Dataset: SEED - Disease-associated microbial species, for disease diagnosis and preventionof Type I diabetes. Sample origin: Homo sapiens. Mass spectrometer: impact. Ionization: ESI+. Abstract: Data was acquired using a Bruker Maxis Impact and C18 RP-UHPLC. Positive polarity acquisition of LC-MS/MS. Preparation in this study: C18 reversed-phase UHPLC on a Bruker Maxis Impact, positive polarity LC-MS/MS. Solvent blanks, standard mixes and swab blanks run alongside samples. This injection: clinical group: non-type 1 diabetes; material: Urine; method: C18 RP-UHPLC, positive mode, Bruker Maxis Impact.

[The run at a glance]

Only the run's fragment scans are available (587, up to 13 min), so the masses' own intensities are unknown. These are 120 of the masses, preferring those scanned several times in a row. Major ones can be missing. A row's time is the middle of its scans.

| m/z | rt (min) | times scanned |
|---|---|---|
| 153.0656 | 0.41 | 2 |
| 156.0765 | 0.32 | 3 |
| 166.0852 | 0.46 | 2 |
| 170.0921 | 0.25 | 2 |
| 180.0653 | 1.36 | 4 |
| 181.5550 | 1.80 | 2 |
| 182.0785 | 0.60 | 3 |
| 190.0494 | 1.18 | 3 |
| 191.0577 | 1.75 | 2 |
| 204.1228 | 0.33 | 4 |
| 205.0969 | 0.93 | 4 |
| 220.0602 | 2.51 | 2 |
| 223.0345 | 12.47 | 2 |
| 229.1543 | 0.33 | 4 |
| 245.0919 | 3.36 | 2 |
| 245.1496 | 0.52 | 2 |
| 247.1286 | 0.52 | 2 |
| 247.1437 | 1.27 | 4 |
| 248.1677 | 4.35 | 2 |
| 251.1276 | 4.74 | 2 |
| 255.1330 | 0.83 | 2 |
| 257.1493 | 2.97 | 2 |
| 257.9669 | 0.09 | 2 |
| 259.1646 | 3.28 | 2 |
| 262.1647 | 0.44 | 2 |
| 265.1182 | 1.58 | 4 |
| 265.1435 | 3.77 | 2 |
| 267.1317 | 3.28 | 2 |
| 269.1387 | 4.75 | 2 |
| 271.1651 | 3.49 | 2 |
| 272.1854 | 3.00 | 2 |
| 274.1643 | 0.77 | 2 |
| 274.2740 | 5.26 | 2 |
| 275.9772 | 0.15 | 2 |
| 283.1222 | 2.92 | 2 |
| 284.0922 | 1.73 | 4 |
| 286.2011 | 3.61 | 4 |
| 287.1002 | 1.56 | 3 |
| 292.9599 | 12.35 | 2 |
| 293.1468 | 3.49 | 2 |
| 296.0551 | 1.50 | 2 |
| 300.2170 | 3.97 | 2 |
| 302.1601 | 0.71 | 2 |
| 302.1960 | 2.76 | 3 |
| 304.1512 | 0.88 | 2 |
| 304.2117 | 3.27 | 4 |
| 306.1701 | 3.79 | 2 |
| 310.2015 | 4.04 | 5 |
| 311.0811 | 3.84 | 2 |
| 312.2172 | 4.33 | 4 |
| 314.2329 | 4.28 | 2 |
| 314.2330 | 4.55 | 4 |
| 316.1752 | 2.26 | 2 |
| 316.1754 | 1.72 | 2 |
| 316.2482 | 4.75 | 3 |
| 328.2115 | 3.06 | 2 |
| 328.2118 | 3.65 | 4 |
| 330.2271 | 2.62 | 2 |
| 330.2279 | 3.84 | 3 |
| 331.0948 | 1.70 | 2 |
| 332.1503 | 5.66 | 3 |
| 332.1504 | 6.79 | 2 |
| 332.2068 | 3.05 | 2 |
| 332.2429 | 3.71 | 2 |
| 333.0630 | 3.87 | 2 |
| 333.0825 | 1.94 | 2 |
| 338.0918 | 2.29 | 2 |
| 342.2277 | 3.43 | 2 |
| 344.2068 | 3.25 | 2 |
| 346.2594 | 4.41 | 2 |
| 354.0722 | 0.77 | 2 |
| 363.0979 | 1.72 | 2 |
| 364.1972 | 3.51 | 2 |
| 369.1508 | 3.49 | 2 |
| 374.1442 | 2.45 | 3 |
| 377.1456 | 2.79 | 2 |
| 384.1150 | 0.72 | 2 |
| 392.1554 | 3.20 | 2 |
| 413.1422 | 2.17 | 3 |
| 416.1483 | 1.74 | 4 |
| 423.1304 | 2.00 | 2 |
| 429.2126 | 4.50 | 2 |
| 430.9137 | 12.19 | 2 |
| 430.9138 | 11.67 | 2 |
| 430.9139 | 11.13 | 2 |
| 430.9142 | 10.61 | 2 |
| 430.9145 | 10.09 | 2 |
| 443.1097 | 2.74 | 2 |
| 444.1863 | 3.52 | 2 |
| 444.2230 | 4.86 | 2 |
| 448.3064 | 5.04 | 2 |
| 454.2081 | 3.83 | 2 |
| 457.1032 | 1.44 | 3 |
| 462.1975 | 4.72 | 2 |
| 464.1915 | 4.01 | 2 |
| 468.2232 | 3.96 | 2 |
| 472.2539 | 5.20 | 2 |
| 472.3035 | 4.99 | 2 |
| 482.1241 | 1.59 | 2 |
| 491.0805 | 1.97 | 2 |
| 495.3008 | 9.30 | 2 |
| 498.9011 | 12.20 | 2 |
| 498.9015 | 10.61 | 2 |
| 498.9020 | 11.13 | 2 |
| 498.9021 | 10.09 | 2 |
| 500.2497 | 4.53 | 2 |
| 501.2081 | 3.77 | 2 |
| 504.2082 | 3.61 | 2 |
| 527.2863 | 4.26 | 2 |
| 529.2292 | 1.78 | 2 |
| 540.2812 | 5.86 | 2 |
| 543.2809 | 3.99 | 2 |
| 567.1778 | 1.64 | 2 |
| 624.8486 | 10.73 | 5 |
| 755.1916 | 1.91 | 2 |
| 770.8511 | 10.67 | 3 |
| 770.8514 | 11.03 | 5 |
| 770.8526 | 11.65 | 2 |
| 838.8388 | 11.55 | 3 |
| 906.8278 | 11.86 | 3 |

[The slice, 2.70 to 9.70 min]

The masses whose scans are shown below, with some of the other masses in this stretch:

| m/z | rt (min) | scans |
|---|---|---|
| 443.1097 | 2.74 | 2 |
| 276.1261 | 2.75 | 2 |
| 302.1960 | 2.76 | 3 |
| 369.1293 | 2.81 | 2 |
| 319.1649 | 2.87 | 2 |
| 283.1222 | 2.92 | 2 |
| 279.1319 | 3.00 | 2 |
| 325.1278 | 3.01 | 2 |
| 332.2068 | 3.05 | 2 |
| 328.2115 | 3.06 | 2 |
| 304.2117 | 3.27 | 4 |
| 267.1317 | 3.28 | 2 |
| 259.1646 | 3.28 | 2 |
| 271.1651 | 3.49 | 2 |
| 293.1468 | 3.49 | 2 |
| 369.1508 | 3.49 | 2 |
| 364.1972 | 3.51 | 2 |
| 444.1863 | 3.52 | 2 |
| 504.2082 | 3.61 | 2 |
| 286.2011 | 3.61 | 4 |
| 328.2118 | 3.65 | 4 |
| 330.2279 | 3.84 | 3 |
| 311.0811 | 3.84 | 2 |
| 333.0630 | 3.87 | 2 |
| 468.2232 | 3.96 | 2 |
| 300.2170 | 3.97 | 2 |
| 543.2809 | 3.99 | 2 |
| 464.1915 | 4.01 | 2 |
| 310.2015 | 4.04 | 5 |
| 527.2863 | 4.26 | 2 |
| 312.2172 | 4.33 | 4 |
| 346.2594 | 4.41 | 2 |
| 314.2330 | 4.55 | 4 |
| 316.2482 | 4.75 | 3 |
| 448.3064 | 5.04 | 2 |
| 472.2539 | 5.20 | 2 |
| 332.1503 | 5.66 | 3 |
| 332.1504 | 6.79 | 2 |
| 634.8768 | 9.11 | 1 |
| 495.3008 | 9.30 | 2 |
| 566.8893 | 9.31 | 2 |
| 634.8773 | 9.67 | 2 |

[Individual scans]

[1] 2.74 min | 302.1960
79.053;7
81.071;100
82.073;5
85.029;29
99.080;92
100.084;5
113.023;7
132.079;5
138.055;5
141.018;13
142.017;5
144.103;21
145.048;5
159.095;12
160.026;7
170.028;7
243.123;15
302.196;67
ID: Best ion formula, uncertain: C15H28NO5+. (p = 0.87).
Assigned peaks: 81.071 C6H9+; 85.029 C4H5O2+; 99.080 C6H11O+; 113.023 C5H5O3+; 138.055 C7H8NO2+; 141.018 C6H5O4+; 243.123 C12H19O5+ (loss of C3H9N); 302.196 precursor

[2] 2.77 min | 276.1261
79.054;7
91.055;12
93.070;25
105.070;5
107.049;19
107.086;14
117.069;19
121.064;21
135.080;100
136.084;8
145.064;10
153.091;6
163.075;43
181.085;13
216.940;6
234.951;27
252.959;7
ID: Best ion formula, uncertain: C12H22NO4S+. This spectrum alone may not be enough to confirm it. (p = 0.62).
Assigned peaks: 79.054 C6H7+; 91.055 C7H7+; 93.070 C7H9+; 105.070 C8H9+; 107.049 C7H7O+; 107.086 C8H11+; 117.069 C9H9+; 121.064 C8H9O+; 135.080 C9H11O+; 145.064 C10H9O+; 153.091 C9H13O2+; 163.075 C10H11O2+

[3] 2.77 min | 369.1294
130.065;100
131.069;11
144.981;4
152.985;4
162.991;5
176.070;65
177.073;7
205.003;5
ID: C16H21N2O8+; most likely C16H17NO8 as [M+NH4]+. No structure assigned. A better scan would help confirm this. (p = 0.73).
Candidates for C16H17NO8 [M+NH4]+, with the chance of each: Indolylacetylglucuronide, O=C(Cc1c[nH]c2ccccc12)OC1OC(C(=O)O)C(O)C(O)C1O, p=0.09; O=C(O)Cc1cn(C2OC(C(=O)O)C(O)C(O)C2O)c2ccccc12 (in silico), p=0.03; not listed, p=0.88
Assigned peaks: 130.065 C9H8N+; 176.070 C10H10NO2+

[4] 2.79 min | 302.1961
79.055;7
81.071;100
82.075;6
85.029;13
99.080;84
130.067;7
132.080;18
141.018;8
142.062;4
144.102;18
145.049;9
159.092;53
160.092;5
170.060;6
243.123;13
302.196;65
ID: C15H28NO5+; most likely C15H27NO5 as [M+H]+. No structure assigned. (p = 0.71).
Assigned peaks: 81.071 C6H9+; 85.029 C4H5O2+; 99.080 C6H11O+; 132.080 C9H10N+; 141.018 C6H5O4+; 144.102 C7H14NO2+; 145.049 C6H9O4+; 243.123 C12H19O5+ (loss of C3H9N); 302.196 precursor

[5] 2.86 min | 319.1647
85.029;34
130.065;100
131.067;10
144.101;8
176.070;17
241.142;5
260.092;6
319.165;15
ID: [M+H]+ of C17H22N2O4; best candidate, uncertain: C[N+](C)(C)CC(CC(=O)[O-])OC(=O)Cc1c[nH]c2ccccc12. (p = 0.63). Likely class: Indoles and derivatives.
Candidates for C17H22N2O4 [M+H]+, with the chance of each: C[N+](C)(C)CC(CC(=O)[O-])OC(=O)Cc1c[nH]c2ccccc12, p=0.63; not listed, p=0.37
Assigned peaks: 85.029 C4H5O2+; 130.065 C9H8N+; 144.101 C7H14NO2+; 176.070 C10H10NO2+; 241.142 C13H21O4+ (loss of C4H2N2); 260.092 C14H14NO4+ (loss of C3H9N); 319.165 precursor

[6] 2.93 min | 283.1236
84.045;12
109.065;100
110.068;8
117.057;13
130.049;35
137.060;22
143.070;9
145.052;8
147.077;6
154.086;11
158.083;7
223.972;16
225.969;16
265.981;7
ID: Fragments with one fitting formula: 84.045 C4H6NO+.

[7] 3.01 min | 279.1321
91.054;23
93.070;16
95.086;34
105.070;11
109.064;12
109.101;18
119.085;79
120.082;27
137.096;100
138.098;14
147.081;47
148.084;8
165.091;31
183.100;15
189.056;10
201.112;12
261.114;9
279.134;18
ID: Best ion formula, uncertain: C12H20N2NaO4+. A better scan would help confirm this. (p = 0.70).
Assigned peaks: 91.054 C7H7+; 93.070 C7H9+; 95.086 C7H11+; 105.070 C8H9+; 109.064 C7H9O+; 109.101 C8H13+; 119.085 C9H11+; 137.096 C9H13O+; 147.081 C10H11O+; 165.091 C10H13O2+; 183.100 C8H16NaO3+ (loss of C4H4N2O); 201.112 C10H17O4+ (loss of C2H3N2Na); 279.134 precursor

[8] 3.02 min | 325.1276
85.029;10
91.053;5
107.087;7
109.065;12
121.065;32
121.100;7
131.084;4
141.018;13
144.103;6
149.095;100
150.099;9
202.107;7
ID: Losses from the precursor: C6H8O6 to 149.095. Fragments with one fitting formula: 121.065 C8H9O+, 85.029 C4H5O2+.

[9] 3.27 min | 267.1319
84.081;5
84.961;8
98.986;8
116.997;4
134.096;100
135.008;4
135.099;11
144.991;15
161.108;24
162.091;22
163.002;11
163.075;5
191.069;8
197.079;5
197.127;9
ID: Fragments with one fitting formula: 134.096 C9H12N+, 84.081 C5H10N+.

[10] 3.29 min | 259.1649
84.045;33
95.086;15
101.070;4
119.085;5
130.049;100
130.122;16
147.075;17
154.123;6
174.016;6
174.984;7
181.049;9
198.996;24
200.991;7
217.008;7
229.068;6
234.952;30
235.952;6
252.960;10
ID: Likely Gln-C7:0, CCCCCCC(=O)NC(CCC(N)=O)C(=O)O or a close isomer (C12H22N2O4, [M+H]+). (p = 0.87). Likely class: Carboxylic acids and derivatives.
Candidates for C12H22N2O4 [M+H]+, with the chance of each: Gln-C7:0, CCCCCCC(=O)NC(CCC(N)=O)C(=O)O, p=0.19; 4-methylhexanoylglutamine, CCC(C)CCC(=O)NC(CCC(N)=O)C(=O)O, p=0.14; CC(C)CCCC(=O)NC(CCC(N)=O)C(=O)O (in silico), p=0.05; not listed, p=0.62
Assigned peaks: 84.045 C4H6NO+; 95.086 C7H11+; 101.070 C4H9N2O+; 119.085 C9H11+; 130.049 C5H8NO3+; 130.122 C7H16NO+; 154.123 C9H16NO+

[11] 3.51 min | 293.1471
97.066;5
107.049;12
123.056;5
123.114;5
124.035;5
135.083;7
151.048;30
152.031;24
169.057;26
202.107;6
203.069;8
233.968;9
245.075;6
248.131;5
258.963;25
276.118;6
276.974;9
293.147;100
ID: Ion formula C13H22N2NaO4+; adduct and structure open. A better scan would help confirm this.

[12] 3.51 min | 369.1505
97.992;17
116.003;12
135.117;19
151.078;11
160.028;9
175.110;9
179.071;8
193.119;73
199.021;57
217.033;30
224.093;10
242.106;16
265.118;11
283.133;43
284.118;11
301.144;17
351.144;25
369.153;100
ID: Best ion formula, uncertain: C16H26NaO8+. (p = 0.64).
Assigned peaks: 135.117 C10H15+; 175.110 C10H16NaO+; 179.071 C10H11O3+; 193.119 C10H18NaO2+; 199.021 C6H8NaO6+; 217.033 C6H10NaO7+; 369.153 precursor

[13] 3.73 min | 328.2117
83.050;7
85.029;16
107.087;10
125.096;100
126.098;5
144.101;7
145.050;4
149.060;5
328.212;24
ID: Best ion formula, uncertain: C17H30NO5+. (p = 0.66).
Assigned peaks: 83.050 C5H7O+; 85.029 C4H5O2+; 125.096 C8H13O+; 144.101 C7H14NO2+; 145.050 C6H9O4+; 149.060 C9H9O2+; 328.212 precursor

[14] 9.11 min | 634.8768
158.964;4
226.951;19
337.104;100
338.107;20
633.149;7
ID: Likely salt cluster ion. A better scan would help confirm this. (p = 0.76)

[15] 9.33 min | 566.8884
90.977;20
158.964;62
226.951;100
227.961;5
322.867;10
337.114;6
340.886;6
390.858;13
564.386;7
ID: Likely salt cluster ion. (p = 0.80)

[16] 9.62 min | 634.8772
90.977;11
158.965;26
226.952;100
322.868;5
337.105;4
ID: Likely salt cluster ion. (p = 0.80)

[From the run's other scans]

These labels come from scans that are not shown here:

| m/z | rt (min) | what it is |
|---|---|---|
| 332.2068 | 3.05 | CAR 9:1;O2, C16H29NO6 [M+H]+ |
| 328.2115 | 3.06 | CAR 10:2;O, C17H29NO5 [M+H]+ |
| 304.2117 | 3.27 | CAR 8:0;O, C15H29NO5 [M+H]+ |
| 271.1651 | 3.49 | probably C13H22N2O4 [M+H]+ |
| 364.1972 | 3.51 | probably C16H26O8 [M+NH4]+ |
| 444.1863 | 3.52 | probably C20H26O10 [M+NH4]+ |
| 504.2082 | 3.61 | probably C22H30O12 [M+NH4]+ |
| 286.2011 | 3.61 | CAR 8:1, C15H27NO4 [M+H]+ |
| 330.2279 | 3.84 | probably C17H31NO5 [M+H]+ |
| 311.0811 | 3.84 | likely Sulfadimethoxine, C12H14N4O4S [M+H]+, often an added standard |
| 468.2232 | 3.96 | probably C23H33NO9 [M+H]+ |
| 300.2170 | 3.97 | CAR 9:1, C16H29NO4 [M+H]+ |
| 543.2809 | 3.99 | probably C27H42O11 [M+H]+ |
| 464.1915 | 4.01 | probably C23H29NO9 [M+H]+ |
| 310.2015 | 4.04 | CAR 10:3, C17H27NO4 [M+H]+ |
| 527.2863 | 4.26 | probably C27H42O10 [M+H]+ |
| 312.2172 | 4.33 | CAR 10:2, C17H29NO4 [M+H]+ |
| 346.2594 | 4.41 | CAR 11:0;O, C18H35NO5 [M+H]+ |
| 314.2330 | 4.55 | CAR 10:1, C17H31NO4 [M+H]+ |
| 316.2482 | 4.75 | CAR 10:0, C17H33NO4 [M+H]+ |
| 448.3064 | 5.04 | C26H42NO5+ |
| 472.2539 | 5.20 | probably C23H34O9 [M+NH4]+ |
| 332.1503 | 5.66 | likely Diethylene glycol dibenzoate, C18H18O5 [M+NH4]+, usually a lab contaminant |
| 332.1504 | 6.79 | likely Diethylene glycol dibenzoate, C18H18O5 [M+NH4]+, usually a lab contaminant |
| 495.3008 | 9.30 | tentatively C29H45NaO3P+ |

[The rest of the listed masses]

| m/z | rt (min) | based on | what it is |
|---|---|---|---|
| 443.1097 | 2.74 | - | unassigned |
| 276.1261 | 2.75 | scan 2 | tentatively C12H22NO4S+ |
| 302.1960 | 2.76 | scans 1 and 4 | probably C15H27NO5 [M+H]+ |
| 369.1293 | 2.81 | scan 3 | probably C16H17NO8 [M+NH4]+ |
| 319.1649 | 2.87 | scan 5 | tentatively C[N+](C)(C)CC(CC(=O)[O-])OC(=O)Cc1c[nH]c2ccccc12, C17H22N2O4 [M+H]+ |
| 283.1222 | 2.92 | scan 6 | unassigned |
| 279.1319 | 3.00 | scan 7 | tentatively C12H20N2NaO4+ |
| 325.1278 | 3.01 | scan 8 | unassigned |
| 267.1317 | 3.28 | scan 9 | unassigned |
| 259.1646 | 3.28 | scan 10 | likely Gln-C7:0 or an isomer, C12H22N2O4 [M+H]+ |
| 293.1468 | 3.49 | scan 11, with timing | probably [M+Na]+ of the molecule that gives 271.1651 (C13H22N2O4) |
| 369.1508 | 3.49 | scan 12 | tentatively C16H26NaO8+ |
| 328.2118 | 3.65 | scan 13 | tentatively C17H30NO5+ |
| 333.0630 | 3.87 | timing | probably [M+Na]+ of the molecule that gives 311.0811 (likely Sulfadimethoxine), often an added standard |
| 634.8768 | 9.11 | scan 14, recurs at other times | probably a salt cluster ion (perhaps background, or a peak's tail) |
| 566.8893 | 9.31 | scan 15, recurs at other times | probably a salt cluster ion (perhaps background, or a peak's tail) |
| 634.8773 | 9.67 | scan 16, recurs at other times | probably a salt cluster ion (perhaps background, or a peak's tail) |

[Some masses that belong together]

- At 3.49 min, 2 masses probably come from one molecule, C13H22N2O4: 271.1651 [M+H]+ and 293.1468 [M+Na]+.
- At 3.84 min, 2 masses probably come from one molecule, likely Sulfadimethoxine (C12H14N4O4S), often an added standard: 311.0811 [M+H]+ and 333.0630 [M+Na]+.